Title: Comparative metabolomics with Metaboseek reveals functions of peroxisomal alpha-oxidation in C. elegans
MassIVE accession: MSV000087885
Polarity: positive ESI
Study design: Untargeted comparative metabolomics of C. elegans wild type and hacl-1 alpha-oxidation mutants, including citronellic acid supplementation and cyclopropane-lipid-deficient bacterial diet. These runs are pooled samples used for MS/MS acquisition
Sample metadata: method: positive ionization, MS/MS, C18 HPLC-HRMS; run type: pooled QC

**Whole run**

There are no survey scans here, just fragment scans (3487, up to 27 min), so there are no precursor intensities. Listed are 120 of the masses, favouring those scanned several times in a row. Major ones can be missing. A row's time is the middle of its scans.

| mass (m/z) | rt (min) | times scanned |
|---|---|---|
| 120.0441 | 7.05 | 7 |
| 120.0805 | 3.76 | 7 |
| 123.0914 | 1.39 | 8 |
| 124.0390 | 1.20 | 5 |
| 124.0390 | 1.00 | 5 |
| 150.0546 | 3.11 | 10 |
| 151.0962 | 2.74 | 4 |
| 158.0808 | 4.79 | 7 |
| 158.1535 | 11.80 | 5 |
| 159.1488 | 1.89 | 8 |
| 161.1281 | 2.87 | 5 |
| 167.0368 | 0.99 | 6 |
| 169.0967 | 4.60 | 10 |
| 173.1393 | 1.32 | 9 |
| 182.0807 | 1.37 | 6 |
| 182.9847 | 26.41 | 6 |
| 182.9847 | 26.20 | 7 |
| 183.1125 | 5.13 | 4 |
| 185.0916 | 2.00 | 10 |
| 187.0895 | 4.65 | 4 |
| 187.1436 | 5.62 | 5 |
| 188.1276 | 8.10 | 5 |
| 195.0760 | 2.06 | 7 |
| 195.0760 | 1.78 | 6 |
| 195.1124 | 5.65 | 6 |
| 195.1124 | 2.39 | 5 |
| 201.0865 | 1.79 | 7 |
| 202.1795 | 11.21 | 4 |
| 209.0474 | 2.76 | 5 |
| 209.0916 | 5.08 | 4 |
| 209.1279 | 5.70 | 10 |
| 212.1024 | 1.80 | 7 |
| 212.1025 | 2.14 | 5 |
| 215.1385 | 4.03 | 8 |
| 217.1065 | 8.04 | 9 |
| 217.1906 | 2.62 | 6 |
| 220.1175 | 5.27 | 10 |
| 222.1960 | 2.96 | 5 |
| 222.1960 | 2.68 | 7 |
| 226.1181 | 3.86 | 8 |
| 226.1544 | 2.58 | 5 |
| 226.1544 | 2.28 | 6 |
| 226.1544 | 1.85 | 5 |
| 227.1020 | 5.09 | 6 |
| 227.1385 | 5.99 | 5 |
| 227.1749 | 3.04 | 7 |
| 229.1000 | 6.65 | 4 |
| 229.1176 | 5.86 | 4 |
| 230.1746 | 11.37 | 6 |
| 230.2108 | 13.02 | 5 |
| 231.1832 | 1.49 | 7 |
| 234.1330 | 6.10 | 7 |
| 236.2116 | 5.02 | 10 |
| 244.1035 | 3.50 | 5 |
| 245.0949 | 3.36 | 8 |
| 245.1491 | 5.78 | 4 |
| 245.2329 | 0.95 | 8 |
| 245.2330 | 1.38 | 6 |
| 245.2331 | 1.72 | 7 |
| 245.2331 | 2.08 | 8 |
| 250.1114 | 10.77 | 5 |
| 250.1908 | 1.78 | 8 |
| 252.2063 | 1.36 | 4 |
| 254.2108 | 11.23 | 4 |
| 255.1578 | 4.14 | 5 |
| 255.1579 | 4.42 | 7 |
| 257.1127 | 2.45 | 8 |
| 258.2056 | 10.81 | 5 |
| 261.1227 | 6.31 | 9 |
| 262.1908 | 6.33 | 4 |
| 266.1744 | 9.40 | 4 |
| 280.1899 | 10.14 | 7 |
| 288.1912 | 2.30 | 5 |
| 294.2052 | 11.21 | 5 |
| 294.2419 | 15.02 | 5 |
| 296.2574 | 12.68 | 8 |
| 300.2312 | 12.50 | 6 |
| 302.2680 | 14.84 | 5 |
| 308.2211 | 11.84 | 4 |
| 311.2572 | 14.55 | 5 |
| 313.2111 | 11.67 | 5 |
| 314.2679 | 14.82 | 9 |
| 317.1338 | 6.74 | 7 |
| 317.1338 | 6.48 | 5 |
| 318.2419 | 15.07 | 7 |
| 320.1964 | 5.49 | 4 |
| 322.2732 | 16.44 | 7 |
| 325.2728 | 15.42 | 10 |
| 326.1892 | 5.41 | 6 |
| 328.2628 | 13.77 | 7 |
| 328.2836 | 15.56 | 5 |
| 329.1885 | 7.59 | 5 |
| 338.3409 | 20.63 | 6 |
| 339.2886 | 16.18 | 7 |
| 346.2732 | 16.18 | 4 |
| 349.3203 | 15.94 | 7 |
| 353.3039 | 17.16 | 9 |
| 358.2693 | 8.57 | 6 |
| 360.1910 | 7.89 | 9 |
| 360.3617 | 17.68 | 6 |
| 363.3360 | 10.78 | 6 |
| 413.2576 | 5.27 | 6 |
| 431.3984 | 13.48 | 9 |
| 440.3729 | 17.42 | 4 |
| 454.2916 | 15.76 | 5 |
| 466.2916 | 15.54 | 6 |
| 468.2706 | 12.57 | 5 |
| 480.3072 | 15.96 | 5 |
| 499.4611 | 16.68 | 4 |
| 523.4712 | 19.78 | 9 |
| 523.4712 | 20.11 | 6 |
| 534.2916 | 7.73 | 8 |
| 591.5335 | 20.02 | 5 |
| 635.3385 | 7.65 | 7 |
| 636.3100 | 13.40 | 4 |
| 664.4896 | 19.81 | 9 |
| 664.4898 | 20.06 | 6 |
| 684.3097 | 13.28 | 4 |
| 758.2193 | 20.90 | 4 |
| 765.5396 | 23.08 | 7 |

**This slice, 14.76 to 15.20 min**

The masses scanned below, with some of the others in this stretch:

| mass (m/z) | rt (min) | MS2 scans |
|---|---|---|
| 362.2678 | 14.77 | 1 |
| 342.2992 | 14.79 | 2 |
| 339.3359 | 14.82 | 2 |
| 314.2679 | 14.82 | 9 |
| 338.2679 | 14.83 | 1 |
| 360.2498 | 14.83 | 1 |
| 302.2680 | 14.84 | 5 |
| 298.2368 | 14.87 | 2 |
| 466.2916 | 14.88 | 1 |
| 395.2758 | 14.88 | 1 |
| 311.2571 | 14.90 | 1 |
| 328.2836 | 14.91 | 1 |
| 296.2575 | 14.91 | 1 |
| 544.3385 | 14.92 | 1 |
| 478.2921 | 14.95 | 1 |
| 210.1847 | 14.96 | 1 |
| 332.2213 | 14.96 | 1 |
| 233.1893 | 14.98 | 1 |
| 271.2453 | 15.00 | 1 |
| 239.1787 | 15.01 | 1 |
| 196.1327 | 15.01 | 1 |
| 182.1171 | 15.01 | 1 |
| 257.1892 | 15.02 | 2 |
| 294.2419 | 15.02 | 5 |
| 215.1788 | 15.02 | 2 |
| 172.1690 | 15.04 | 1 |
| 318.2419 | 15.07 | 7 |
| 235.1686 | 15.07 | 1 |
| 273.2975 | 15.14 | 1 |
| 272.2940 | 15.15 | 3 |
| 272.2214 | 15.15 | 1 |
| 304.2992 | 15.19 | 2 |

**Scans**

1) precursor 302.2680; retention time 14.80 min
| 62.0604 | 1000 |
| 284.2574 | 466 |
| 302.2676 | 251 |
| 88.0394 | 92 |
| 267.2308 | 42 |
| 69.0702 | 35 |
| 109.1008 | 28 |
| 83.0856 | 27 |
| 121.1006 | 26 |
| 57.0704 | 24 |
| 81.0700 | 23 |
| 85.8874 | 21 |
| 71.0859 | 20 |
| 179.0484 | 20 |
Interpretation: Likely formula C17H35NO3 ([M+H]+, ion C17H36NO3+). Confidence 0.98. Class: Organonitrogen compounds.
Assigned peaks:
62.0604 C2H8NO+
88.0394 C3H6NO2+
267.2308 C17H31O2+ (H2O + NH3 lost)
284.2574 C17H34NO2+ (H2O lost)
302.2676 C17H36NO3+ precursor
Candidates for C17H35NO3 [M+H]+, with the chance of each:
0.17 CCCCCCCCCCCCC(O)CC(=O)NCCO (in silico)
0.04 O=C(CCCCCCCCCCCCCCO)NCCO (in silico)
0.79 none of these

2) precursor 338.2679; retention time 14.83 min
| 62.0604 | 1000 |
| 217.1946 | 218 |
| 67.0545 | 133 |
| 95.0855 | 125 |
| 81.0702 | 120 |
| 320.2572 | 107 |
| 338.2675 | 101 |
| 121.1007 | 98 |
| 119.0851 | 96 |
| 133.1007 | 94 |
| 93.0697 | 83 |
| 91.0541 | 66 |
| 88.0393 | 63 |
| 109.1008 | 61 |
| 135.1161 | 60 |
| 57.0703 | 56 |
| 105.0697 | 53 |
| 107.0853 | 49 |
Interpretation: A weak lead: NAE 18:3;O, C20H35NO3, [M+H]+. Confidence 0.82.
Assigned peaks:
57.0703 C4H9+
62.0604 C2H8NO+
67.0545 C5H7+
81.0702 C6H9+
88.0393 C3H6NO2+
91.0541 C7H7+
93.0697 C7H9+
95.0855 C7H11+
105.0697 C8H9+
107.0853 C8H11+
109.1008 C8H13+
119.0851 C9H11+
121.1007 C9H13+
133.1007 C10H13+
135.1161 C10H15+
217.1946 C16H25+
320.2572 C20H34NO2+ (H2O lost)
338.2675 C20H36NO3+ precursor

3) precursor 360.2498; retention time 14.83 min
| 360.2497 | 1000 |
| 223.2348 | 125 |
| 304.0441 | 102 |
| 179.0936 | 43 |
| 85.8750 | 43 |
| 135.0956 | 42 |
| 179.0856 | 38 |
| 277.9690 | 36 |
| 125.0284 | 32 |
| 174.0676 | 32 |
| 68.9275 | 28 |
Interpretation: Elutes with scan 2, and together they fit one molecule, C20H35NO3, as [M+H]+ there and [M+Na]+ here. So this ion is probably C20H35NNaO3+.

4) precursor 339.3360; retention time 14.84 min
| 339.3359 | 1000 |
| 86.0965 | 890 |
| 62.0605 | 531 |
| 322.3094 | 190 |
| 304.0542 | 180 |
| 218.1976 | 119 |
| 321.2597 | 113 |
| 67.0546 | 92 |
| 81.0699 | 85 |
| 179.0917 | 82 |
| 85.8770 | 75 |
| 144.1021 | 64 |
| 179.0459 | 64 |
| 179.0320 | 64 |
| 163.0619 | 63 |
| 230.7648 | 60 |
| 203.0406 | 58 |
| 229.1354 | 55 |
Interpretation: Likely formula C21H42N2O ([M+H]+, ion C21H43N2O+). Confidence 0.79.
Assigned peaks:
62.0605 C2H8NO+
67.0546 C5H7+
81.0699 C6H9+
86.0965 C5H12N+
322.3094 C21H40NO+ (NH3 lost)
339.3359 C21H43N2O+ precursor

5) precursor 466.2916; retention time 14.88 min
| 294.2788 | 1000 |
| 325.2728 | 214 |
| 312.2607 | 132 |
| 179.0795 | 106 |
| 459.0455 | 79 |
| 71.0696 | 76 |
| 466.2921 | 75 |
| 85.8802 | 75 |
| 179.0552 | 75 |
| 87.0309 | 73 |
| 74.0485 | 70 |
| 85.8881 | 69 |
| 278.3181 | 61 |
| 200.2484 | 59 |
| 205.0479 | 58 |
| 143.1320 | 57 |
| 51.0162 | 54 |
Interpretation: Probably LPE 17:1, C22H44NO7P, as [M+H]+. Confidence 0.77.
Assigned peaks:
294.2788 C19H36NO+
325.2728 C20H37O3+
466.2921 C22H45NO7P+ precursor

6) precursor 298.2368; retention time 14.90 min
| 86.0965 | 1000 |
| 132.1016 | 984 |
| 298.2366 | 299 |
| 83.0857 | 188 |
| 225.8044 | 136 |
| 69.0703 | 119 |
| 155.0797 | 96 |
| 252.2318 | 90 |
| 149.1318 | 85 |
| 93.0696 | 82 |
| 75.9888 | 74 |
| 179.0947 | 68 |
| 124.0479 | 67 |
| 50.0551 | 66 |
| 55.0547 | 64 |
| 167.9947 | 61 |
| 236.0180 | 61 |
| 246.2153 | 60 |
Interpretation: Likely formula C17H31NO3 ([M+H]+, ion C17H32NO3+). Confidence 0.81. Class: Carboxylic acids and derivatives.
Assigned peaks:
55.0547 C4H7+
69.0703 C5H9+
83.0857 C6H11+
86.0965 C5H12N+
93.0696 C7H9+
132.1016 C6H14NO2+
149.1318 C11H17+
252.2318 C16H30NO+ (CH2O2 lost)
298.2366 C17H32NO3+ precursor

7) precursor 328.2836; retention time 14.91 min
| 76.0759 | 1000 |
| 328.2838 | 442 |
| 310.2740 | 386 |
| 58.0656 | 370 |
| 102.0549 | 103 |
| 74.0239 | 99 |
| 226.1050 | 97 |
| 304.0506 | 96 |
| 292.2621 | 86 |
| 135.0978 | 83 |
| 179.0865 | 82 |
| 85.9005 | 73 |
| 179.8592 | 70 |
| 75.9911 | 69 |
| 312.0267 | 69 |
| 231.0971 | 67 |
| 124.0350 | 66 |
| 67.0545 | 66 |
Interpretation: Composition C19H38NO3+; not identified further. Confidence 1.00.
Assigned peaks:
58.0656 C3H8N+
67.0545 C5H7+
74.0239 C2H4NO2+
76.0759 C3H10NO+
102.0549 C4H8NO2+
292.2621 C19H34NO+ (2 H2O lost)
310.2740 C19H36NO2+ (H2O lost)
328.2838 C19H38NO3+ precursor

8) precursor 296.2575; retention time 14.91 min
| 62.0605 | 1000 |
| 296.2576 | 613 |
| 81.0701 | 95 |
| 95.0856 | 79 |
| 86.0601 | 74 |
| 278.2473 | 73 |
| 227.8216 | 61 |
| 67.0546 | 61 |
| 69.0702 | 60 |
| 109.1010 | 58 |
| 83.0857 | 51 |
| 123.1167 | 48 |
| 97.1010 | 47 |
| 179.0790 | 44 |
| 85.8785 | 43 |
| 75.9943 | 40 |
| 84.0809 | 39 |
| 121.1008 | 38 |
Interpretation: Lipid: NAE 16:2 (C18H33NO2, [M+H]+). Double-bond position and branching are not determined.
Assigned peaks:
62.0605 C2H8NO+
67.0546 C5H7+
69.0702 C5H9+
81.0701 C6H9+
83.0857 C6H11+
86.0601 C4H8NO+
95.0856 C7H11+
97.1010 C7H13+
109.1010 C8H13+
123.1167 C9H15+
278.2473 C18H32NO+ (H2O lost)
296.2576 C18H34NO2+ precursor

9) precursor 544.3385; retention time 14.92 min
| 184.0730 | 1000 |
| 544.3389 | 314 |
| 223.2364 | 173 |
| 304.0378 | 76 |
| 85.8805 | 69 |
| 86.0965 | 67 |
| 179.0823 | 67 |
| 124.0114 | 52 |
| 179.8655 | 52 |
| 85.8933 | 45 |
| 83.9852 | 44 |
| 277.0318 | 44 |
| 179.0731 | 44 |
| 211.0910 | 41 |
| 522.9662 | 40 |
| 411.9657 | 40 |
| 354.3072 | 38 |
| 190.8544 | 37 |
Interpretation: A weak lead: LPC 20:4, C28H50NO7P, [M+H]+. Confidence 0.51.
Assigned peaks:
86.0965 C5H12N+
179.0823 C7H16O3P+
184.0730 C5H15NO4P+
544.3389 C28H51NO7P+ precursor

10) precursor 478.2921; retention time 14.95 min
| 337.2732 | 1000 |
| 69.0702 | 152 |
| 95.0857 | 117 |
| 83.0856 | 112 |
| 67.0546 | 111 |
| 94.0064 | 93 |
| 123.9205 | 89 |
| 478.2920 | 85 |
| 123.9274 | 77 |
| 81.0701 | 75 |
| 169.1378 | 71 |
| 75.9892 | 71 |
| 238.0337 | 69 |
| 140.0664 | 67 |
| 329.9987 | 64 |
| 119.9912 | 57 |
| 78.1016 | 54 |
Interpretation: Level 3: LPE 18:2 | C23H44NO7P | [M+H]+. The chain is known only by its carbons and double bonds.
Assigned peaks:
67.0546 C5H7+
69.0702 C5H9+
81.0701 C6H9+
83.0856 C6H11+
95.0857 C7H11+
337.2732 C21H37O3+
478.2920 C23H45NO7P+ precursor

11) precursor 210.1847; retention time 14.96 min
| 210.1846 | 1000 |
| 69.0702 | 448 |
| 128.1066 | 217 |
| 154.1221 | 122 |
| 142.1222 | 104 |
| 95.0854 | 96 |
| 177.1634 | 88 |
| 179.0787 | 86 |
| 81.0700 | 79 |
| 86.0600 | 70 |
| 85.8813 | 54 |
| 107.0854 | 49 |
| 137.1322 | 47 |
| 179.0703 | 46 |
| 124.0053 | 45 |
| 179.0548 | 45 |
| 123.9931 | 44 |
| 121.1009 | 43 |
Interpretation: Likely formula C13H23NO ([M+H]+, ion C13H24NO+). Confidence 0.80.
Assigned peaks:
69.0702 C5H9+
81.0700 C6H9+
86.0600 C4H8NO+
95.0854 C7H11+
107.0854 C8H11+
121.1009 C9H13+ (C4H11NO lost)
128.1066 C7H14NO+ (C6H10 lost)
137.1322 C10H17+ (C3H7NO lost)
142.1222 C8H16NO+ (C5H8 lost)
154.1221 C9H16NO+ (C4H8 lost)
210.1846 C13H24NO+ precursor
Candidates for C13H23NO [M+H]+, with the chance of each:
0.14 Labienoxime, C=CC(C)=CCC(C)(C)C(=NO)C(C)C
0.06 SW-B, CCCCC(C)C=C(C)C=C(C)C(N)=O
0.80 none of these

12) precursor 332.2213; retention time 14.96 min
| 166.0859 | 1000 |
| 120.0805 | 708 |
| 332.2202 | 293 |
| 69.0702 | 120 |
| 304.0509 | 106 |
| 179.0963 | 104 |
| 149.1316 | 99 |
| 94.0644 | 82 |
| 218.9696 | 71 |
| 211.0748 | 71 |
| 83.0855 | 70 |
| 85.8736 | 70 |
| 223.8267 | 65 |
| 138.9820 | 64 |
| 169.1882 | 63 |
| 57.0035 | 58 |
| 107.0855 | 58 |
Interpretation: Composition C20H30NO3+; not identified further. Confidence 1.00. Class: Carboxylic acids and derivatives.
Assigned peaks:
69.0702 C5H9+
83.0855 C6H11+
94.0644 C6H8N+
107.0855 C8H11+
120.0805 C8H10N+
149.1316 C11H17+
166.0859 C9H12NO2+
332.2202 C20H30NO3+ precursor

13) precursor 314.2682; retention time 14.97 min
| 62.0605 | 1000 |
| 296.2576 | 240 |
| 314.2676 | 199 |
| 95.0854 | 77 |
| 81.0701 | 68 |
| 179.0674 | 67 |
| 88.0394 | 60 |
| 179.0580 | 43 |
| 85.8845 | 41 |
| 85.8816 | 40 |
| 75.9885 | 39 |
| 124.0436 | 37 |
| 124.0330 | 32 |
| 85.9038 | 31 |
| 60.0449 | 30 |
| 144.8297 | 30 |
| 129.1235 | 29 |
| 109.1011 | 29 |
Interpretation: Likely formula C18H35NO3 ([M+H]+, ion C18H36NO3+). Confidence 0.94. Class: Organonitrogen compounds.
Assigned peaks:
62.0605 C2H8NO+
81.0701 C6H9+
88.0394 C3H6NO2+
95.0854 C7H11+
296.2576 C18H34NO2+ (H2O lost)
314.2676 C18H36NO3+ precursor

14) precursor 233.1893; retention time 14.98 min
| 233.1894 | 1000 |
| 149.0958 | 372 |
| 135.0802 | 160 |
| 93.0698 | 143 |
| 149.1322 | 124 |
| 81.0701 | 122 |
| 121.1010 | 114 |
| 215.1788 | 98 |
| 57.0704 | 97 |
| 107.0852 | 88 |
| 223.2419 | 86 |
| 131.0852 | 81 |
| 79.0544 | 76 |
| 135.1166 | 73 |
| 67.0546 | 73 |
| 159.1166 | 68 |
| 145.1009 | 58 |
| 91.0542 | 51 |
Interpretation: Composition C16H25O+; not identified further. Confidence 1.00. Class: Fatty Acyls.
Assigned peaks:
57.0704 C4H9+
67.0546 C5H7+
79.0544 C6H7+
81.0701 C6H9+
91.0542 C7H7+
93.0698 C7H9+
107.0852 C8H11+
121.1010 C9H13+
131.0852 C10H11+
135.0802 C9H11O+ (C7H14 lost)
135.1166 C10H15+ (C6H10O lost)
145.1009 C11H13+ (C5H12O lost)
149.0958 C10H13O+ (C6H12 lost)
149.1322 C11H17+ (C5H8O lost)
159.1166 C12H15+ (C4H10O lost)
215.1788 C16H23+ (H2O lost)
233.1894 C16H25O+ precursor

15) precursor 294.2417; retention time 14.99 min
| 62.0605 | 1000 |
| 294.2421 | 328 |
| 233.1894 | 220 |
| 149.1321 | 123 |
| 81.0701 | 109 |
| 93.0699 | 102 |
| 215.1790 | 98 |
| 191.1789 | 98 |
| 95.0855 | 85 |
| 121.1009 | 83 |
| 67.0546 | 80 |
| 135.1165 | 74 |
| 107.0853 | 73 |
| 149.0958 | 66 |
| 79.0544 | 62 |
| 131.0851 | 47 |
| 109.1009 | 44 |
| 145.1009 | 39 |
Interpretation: Lipid: NAE 16:3 (C18H31NO2, [M+H]+). The chain is known only by its carbons and double bonds.
Assigned peaks:
62.0605 C2H8NO+
67.0546 C5H7+
79.0544 C6H7+
81.0701 C6H9+
93.0699 C7H9+
95.0855 C7H11+
107.0853 C8H11+
109.1009 C8H13+
121.1009 C9H13+
131.0851 C10H11+
135.1165 C10H15+
149.0958 C10H13O+
149.1321 C11H17+
191.1789 C14H23+
215.1790 C16H23+
233.1894 C16H25O+ (C2H7NO lost)
294.2421 C18H32NO2+ precursor

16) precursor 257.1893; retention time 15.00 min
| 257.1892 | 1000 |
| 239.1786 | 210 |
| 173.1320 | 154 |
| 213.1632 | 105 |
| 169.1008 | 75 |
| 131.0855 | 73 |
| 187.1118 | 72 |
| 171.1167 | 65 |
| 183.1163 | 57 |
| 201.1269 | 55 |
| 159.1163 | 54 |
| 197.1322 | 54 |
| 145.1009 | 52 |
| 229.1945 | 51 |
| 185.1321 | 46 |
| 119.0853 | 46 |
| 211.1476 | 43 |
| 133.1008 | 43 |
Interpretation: Composition C18H25O+; not identified further. May be an in-source fragment. Confidence 1.00.
Assigned peaks:
119.0853 C9H11+
131.0855 C10H11+
133.1008 C10H13+
145.1009 C11H13+
159.1163 C12H15+ (C6H10O lost)
169.1008 C13H13+ (C5H12O lost)
171.1167 C13H15+ (C5H10O lost)
173.1320 C13H17+ (C5H8O lost)
183.1163 C14H15+ (C4H10O lost)
185.1321 C14H17+ (C4H8O lost)
187.1118 C13H15O+ (C5H10 lost)
197.1322 C15H17+ (C3H8O lost)
201.1269 C14H17O+ (C4H8 lost)
211.1476 C16H19+ (C2H6O lost)
213.1632 C16H21+ (C2H4O lost)
229.1945 C17H25+ (CO lost)
239.1786 C18H23+ (H2O lost)
257.1892 C18H25O+ precursor

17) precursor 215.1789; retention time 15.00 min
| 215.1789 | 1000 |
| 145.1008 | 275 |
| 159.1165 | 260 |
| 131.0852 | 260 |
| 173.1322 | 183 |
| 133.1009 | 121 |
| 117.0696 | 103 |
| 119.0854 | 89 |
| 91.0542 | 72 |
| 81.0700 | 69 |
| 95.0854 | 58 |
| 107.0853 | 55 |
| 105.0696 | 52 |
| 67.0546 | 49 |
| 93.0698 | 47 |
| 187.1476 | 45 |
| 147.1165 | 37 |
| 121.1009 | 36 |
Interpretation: Composition C16H23+; not identified further. May be an in-source fragment. Confidence 1.00.
Assigned peaks:
67.0546 C5H7+
81.0700 C6H9+
91.0542 C7H7+
93.0698 C7H9+
95.0854 C7H11+
105.0696 C8H9+
107.0853 C8H11+
117.0696 C9H9+ (C7H14 lost)
119.0854 C9H11+ (C7H12 lost)
121.1009 C9H13+ (C7H10 lost)
131.0852 C10H11+ (C6H12 lost)
133.1009 C10H13+ (C6H10 lost)
145.1008 C11H13+ (C5H10 lost)
147.1165 C11H15+ (C5H8 lost)
159.1165 C12H15+ (C4H8 lost)
173.1322 C13H17+ (C3H6 lost)
187.1476 C14H19+ (C2H4 lost)
215.1789 C16H23+ precursor

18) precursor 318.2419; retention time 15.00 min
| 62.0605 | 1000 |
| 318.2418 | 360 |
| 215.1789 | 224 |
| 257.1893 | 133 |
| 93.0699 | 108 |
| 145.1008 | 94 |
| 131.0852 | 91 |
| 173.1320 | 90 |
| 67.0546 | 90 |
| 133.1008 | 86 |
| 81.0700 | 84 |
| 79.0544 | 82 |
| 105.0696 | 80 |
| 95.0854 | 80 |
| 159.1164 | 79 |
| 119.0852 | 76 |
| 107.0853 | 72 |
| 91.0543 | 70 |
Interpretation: N-acylethanolamine; NAE 18:5; C20H31NO2; [M+H]+. The chain is known only by its carbons and double bonds.
Assigned peaks:
62.0605 C2H8NO+
67.0546 C5H7+
79.0544 C6H7+
81.0700 C6H9+
91.0543 C7H7+
93.0699 C7H9+
95.0854 C7H11+
105.0696 C8H9+
107.0853 C8H11+
119.0852 C9H11+
131.0852 C10H11+
133.1008 C10H13+
145.1008 C11H13+
159.1164 C12H15+
173.1320 C13H17+
215.1789 C16H23+
257.1893 C18H25O+ (C2H7NO lost)
318.2418 C20H32NO2+ precursor

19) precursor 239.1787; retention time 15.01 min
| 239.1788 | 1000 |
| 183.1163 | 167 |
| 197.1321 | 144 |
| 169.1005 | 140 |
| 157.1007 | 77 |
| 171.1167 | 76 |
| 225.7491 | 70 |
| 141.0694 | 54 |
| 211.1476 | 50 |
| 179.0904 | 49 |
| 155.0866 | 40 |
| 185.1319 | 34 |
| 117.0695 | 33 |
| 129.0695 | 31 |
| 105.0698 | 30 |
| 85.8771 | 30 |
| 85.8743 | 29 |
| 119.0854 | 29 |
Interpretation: Composition C18H23+; not identified further. Confidence 0.98.
Assigned peaks:
105.0698 C8H9+
117.0695 C9H9+
119.0854 C9H11+
129.0695 C10H9+
141.0694 C11H9+ (C7H14 lost)
157.1007 C12H13+ (C6H10 lost)
169.1005 C13H13+ (C5H10 lost)
171.1167 C13H15+ (C5H8 lost)
183.1163 C14H15+ (C4H8 lost)
185.1319 C14H17+ (C4H6 lost)
197.1321 C15H17+ (C3H6 lost)
211.1476 C16H19+ (C2H4 lost)
239.1788 C18H23+ precursor

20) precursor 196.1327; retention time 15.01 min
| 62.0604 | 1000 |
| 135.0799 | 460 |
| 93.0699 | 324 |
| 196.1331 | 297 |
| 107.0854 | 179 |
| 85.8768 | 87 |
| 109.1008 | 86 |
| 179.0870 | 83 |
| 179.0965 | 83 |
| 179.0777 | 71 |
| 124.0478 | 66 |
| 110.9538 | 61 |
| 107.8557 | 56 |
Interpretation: Composition C11H18NO2+; not identified further. Confidence 0.98.
Assigned peaks:
62.0604 C2H8NO+
93.0699 C7H9+
107.0854 C8H11+ (C3H7NO2 lost)
109.1008 C8H13+ (C3H5NO2 lost)
135.0799 C9H11O+ (C2H7NO lost)
196.1331 C11H18NO2+ precursor

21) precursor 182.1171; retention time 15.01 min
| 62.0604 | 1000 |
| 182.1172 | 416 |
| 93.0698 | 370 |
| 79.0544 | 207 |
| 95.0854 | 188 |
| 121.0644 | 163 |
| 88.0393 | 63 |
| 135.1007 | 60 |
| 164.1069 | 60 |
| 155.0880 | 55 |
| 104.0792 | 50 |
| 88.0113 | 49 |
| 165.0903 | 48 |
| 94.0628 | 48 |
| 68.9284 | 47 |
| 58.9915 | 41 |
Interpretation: Composition C10H16NO2+; not identified further. Confidence 0.99.
Assigned peaks:
62.0604 C2H8NO+
79.0544 C6H7+
88.0393 C3H6NO2+ (C7H10 lost)
93.0698 C7H9+ (C3H7NO2 lost)
95.0854 C7H11+ (C3H5NO2 lost)
121.0644 C8H9O+ (C2H7NO lost)
164.1069 C10H14NO+ (H2O lost)
165.0903 C10H13O2+ (NH3 lost)
182.1172 C10H16NO2+ precursor

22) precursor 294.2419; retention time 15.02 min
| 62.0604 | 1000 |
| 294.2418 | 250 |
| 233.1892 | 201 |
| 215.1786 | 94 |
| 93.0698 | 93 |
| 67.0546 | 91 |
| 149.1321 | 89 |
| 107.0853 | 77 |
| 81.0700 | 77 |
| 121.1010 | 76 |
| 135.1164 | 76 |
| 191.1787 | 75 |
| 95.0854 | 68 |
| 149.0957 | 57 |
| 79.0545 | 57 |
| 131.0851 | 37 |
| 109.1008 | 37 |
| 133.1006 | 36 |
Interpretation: Fragments are those of a N-acylethanolamine. Mass fits NAE 16:3, C18H31NO2, as [M+H]+. The chain is known only by its carbons and double bonds.
Assigned peaks:
62.0604 C2H8NO+
67.0546 C5H7+
79.0545 C6H7+
81.0700 C6H9+
93.0698 C7H9+
95.0854 C7H11+
107.0853 C8H11+
121.1010 C9H13+
135.1164 C10H15+
149.0957 C10H13O+
149.1321 C11H17+
191.1787 C14H23+
215.1786 C16H23+
233.1892 C16H25O+ (C2H7NO lost)
294.2418 C18H32NO2+ precursor

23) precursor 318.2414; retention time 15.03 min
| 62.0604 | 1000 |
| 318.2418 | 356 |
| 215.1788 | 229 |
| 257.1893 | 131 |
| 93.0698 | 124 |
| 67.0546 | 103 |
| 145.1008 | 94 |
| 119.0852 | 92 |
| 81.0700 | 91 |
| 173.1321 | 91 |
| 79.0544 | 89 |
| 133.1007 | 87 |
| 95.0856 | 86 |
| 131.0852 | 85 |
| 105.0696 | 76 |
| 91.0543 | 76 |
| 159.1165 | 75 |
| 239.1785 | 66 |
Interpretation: Fragments are those of a N-acylethanolamine. Mass fits NAE 18:5, C20H31NO2, as [M+H]+.
Assigned peaks:
62.0604 C2H8NO+
67.0546 C5H7+
79.0544 C6H7+
81.0700 C6H9+
91.0543 C7H7+
93.0698 C7H9+
95.0856 C7H11+
105.0696 C8H9+
119.0852 C9H11+
131.0852 C10H11+
133.1007 C10H13+
145.1008 C11H13+
159.1165 C12H15+
173.1321 C13H17+
215.1788 C16H23+
239.1785 C18H23+
257.1893 C18H25O+ (C2H7NO lost)
318.2418 C20H32NO2+ precursor

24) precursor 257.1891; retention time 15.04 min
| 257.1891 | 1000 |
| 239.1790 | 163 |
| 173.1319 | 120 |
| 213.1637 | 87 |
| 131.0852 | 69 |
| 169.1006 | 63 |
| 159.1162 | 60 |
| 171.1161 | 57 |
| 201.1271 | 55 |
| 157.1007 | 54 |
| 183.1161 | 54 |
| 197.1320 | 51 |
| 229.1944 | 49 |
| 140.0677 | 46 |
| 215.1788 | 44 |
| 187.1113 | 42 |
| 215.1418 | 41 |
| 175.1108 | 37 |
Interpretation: Composition C18H25O+; not identified further. May be an in-source fragment. Confidence 1.00.
Assigned peaks:
131.0852 C10H11+
157.1007 C12H13+
159.1162 C12H15+ (C6H10O lost)
169.1006 C13H13+ (C5H12O lost)
171.1161 C13H15+ (C5H10O lost)
173.1319 C13H17+ (C5H8O lost)
175.1108 C12H15O+ (C6H10 lost)
183.1161 C14H15+ (C4H10O lost)
187.1113 C13H15O+ (C5H10 lost)
197.1320 C15H17+ (C3H8O lost)
201.1271 C14H17O+ (C4H8 lost)
213.1637 C16H21+ (C2H4O lost)
215.1418 C15H19O+ (C3H6 lost)
215.1788 C16H23+ (C2H2O lost)
229.1944 C17H25+ (CO lost)
239.1790 C18H23+ (H2O lost)
257.1891 C18H25O+ precursor

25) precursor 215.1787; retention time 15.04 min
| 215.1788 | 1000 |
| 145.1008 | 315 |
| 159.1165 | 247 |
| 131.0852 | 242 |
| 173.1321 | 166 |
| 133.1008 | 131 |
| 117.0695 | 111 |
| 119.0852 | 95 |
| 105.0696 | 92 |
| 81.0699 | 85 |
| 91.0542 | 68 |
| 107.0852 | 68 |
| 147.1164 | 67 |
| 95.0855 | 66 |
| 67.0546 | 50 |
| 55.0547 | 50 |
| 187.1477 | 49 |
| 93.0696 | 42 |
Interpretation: Composition C16H23+; not identified further. May be an in-source fragment. Confidence 1.00.
Assigned peaks:
55.0547 C4H7+
67.0546 C5H7+
81.0699 C6H9+
91.0542 C7H7+
93.0696 C7H9+
95.0855 C7H11+
105.0696 C8H9+
107.0852 C8H11+
117.0695 C9H9+ (C7H14 lost)
119.0852 C9H11+ (C7H12 lost)
131.0852 C10H11+ (C6H12 lost)
133.1008 C10H13+ (C6H10 lost)
145.1008 C11H13+ (C5H10 lost)
147.1164 C11H15+ (C5H8 lost)
159.1165 C12H15+ (C4H8 lost)
173.1321 C13H17+ (C3H6 lost)
187.1477 C14H19+ (C2H4 lost)
215.1788 C16H23+ precursor

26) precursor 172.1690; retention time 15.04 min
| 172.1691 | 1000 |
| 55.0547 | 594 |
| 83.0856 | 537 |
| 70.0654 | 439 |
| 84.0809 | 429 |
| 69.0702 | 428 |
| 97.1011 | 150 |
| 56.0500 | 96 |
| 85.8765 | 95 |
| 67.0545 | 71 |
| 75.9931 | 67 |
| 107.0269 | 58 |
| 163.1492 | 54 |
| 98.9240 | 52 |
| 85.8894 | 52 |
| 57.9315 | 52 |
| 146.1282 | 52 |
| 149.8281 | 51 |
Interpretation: Likely formula C10H21NO ([M+H]+, ion C10H22NO+). Confidence 0.97.
Assigned peaks:
55.0547 C4H7+
56.0500 C3H6N+
67.0545 C5H7+
69.0702 C5H9+
70.0654 C4H8N+
83.0856 C6H11+ (C4H11NO lost)
84.0809 C5H10N+ (C5H12O lost)
97.1011 C7H13+ (C3H9NO lost)
172.1691 C10H22NO+ precursor

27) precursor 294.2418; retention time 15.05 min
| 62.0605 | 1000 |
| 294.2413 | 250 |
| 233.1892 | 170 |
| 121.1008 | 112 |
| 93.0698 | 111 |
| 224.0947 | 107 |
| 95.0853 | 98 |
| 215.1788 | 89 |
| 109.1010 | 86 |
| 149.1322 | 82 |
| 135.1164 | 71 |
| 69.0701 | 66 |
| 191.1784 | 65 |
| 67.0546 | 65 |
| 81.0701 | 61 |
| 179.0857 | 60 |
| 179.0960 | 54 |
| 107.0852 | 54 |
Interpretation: Fragments are those of a N-acylethanolamine. Mass fits NAE 16:3, C18H31NO2, as [M+H]+. The chain is known only by its carbons and double bonds.
Assigned peaks:
62.0605 C2H8NO+
67.0546 C5H7+
69.0701 C5H9+
81.0701 C6H9+
93.0698 C7H9+
95.0853 C7H11+
107.0852 C8H11+
109.1010 C8H13+
121.1008 C9H13+
135.1164 C10H15+
149.1322 C11H17+
191.1784 C14H23+
215.1788 C16H23+
233.1892 C16H25O+ (C2H7NO lost)
294.2413 C18H32NO2+ precursor

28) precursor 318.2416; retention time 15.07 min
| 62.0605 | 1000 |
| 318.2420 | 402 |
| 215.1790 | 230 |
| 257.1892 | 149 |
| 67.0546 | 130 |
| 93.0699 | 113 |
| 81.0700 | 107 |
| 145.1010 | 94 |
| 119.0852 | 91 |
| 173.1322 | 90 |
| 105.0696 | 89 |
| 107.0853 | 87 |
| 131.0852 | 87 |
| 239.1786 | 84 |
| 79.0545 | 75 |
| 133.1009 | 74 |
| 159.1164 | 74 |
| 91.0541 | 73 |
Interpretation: NAE 18:5, C20H31NO2, [M+H]+; N-acylethanolamine by its class-specific fragments. The chain is known only by its carbons and double bonds.
Assigned peaks:
62.0605 C2H8NO+
67.0546 C5H7+
79.0545 C6H7+
81.0700 C6H9+
91.0541 C7H7+
93.0699 C7H9+
105.0696 C8H9+
107.0853 C8H11+
119.0852 C9H11+
131.0852 C10H11+
133.1009 C10H13+
145.1010 C11H13+
159.1164 C12H15+
173.1322 C13H17+
215.1790 C16H23+
239.1786 C18H23+
257.1892 C18H25O+ (C2H7NO lost)
318.2420 C20H32NO2+ precursor

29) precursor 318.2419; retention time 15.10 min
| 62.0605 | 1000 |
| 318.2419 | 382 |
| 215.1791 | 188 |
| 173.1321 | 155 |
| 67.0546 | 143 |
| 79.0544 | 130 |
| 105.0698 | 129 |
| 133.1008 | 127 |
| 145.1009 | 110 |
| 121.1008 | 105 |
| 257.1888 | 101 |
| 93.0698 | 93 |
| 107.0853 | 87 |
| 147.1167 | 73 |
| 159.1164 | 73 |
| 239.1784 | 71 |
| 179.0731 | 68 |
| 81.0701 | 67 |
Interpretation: Lipid: NAE 18:5 (C20H31NO2, [M+H]+).
Assigned peaks:
62.0605 C2H8NO+
67.0546 C5H7+
79.0544 C6H7+
81.0701 C6H9+
93.0698 C7H9+
105.0698 C8H9+
107.0853 C8H11+
121.1008 C9H13+
133.1008 C10H13+
145.1009 C11H13+
147.1167 C11H15+
159.1164 C12H15+
173.1321 C13H17+
215.1791 C16H23+
239.1784 C18H23+
257.1888 C18H25O+ (C2H7NO lost)
318.2419 C20H32NO2+ precursor

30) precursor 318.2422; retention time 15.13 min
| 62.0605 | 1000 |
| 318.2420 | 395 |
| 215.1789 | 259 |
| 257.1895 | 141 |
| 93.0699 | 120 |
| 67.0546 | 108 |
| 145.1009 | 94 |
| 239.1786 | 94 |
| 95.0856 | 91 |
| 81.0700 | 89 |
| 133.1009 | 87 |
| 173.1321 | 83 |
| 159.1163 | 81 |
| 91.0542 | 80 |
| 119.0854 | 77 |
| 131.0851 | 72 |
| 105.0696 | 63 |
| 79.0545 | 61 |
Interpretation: [M+H]+ of NAE 18:5, C20H31NO2 (rule-based lipid annotation).
Assigned peaks:
62.0605 C2H8NO+
67.0546 C5H7+
79.0545 C6H7+
81.0700 C6H9+
91.0542 C7H7+
93.0699 C7H9+
95.0856 C7H11+
105.0696 C8H9+
119.0854 C9H11+
131.0851 C10H11+
133.1009 C10H13+
145.1009 C11H13+
159.1163 C12H15+
173.1321 C13H17+
215.1789 C16H23+
239.1786 C18H23+
257.1895 C18H25O+ (C2H7NO lost)
318.2420 C20H32NO2+ precursor

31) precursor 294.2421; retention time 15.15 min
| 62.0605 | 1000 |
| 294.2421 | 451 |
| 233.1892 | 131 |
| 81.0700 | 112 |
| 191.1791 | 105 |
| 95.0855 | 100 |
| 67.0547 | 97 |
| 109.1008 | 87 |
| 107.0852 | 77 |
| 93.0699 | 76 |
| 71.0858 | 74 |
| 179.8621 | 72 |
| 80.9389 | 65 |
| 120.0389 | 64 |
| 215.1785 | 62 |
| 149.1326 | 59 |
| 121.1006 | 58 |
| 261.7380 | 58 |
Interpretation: N-acylethanolamine; NAE 16:3; C18H31NO2; [M+H]+.
Assigned peaks:
62.0605 C2H8NO+
67.0547 C5H7+
71.0858 C5H11+
81.0700 C6H9+
93.0699 C7H9+
95.0855 C7H11+
107.0852 C8H11+
109.1008 C8H13+
121.1006 C9H13+
149.1326 C11H17+
191.1791 C14H23+
215.1785 C16H23+
233.1892 C16H25O+ (C2H7NO lost)
294.2421 C18H32NO2+ precursor

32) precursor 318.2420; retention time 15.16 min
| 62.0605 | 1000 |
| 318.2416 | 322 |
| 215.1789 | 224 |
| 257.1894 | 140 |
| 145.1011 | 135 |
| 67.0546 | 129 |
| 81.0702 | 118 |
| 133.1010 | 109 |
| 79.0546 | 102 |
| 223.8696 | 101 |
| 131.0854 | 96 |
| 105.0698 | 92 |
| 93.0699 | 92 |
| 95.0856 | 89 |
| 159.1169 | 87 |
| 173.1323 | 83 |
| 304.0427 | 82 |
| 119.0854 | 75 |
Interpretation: N-acylethanolamine; NAE 18:5; C20H31NO2; [M+H]+.
Assigned peaks:
62.0605 C2H8NO+
67.0546 C5H7+
79.0546 C6H7+
81.0702 C6H9+
93.0699 C7H9+
95.0856 C7H11+
105.0698 C8H9+
119.0854 C9H11+
131.0854 C10H11+
133.1010 C10H13+
145.1011 C11H13+
159.1169 C12H15+
173.1323 C13H17+
215.1789 C16H23+
257.1894 C18H25O+ (C2H7NO lost)
318.2416 C20H32NO2+ precursor

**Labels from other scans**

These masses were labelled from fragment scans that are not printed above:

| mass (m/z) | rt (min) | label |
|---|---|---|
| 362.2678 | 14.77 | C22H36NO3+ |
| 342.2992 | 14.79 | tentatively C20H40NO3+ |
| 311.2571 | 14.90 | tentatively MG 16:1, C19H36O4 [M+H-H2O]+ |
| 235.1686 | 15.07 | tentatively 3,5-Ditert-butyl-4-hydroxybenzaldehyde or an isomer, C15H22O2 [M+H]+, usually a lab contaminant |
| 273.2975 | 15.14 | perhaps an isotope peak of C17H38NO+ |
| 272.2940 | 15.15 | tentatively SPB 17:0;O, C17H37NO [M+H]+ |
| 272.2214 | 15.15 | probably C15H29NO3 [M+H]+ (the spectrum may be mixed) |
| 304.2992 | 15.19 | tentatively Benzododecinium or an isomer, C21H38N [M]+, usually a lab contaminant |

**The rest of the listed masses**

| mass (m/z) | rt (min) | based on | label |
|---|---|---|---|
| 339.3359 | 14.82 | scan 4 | probably C21H42N2O [M+H]+ |
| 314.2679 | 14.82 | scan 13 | probably C18H35NO3 [M+H]+ |
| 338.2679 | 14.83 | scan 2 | tentatively NAE 18:3;O, C20H35NO3 [M+H]+ |
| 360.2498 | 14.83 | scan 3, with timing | probably [M+Na]+ of the molecule that gives 338.2679 (tentatively NAE 18:3;O) |
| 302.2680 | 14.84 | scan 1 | probably C17H35NO3 [M+H]+ |
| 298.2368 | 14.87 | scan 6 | probably C17H31NO3 [M+H]+ |
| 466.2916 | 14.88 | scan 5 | likely LPE 17:1, C22H44NO7P [M+H]+, often an added standard |
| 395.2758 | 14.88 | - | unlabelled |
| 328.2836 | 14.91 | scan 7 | C19H38NO3+ |
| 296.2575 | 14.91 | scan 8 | NAE 16:2, C18H33NO2 [M+H]+ |
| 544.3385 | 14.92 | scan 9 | tentatively LPC 20:4, C28H50NO7P [M+H]+ |
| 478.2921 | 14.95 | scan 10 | LPE 18:2, C23H44NO7P [M+H]+ |
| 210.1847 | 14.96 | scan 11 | probably C13H23NO [M+H]+ |
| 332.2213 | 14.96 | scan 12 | C20H30NO3+ |
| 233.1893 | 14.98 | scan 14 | C16H25O+ |
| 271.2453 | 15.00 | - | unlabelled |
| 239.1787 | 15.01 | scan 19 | C18H23+ |
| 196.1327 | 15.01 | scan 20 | C11H18NO2+ |
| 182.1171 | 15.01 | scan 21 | C10H16NO2+ |
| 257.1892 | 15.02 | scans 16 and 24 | C18H25O+ |
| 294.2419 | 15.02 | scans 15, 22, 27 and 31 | NAE 16:3, C18H31NO2 [M+H]+ |
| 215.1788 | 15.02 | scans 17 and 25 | C16H23+ |
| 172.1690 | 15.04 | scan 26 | probably C10H21NO [M+H]+ |
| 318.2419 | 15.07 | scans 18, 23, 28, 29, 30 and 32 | NAE 18:5, C20H31NO2 [M+H]+ |

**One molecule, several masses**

- At 14.83 min, 2 masses probably come from one molecule, tentatively NAE 18:3;O (C20H35NO3): 338.2679 [M+H]+ and 360.2498 [M+Na]+.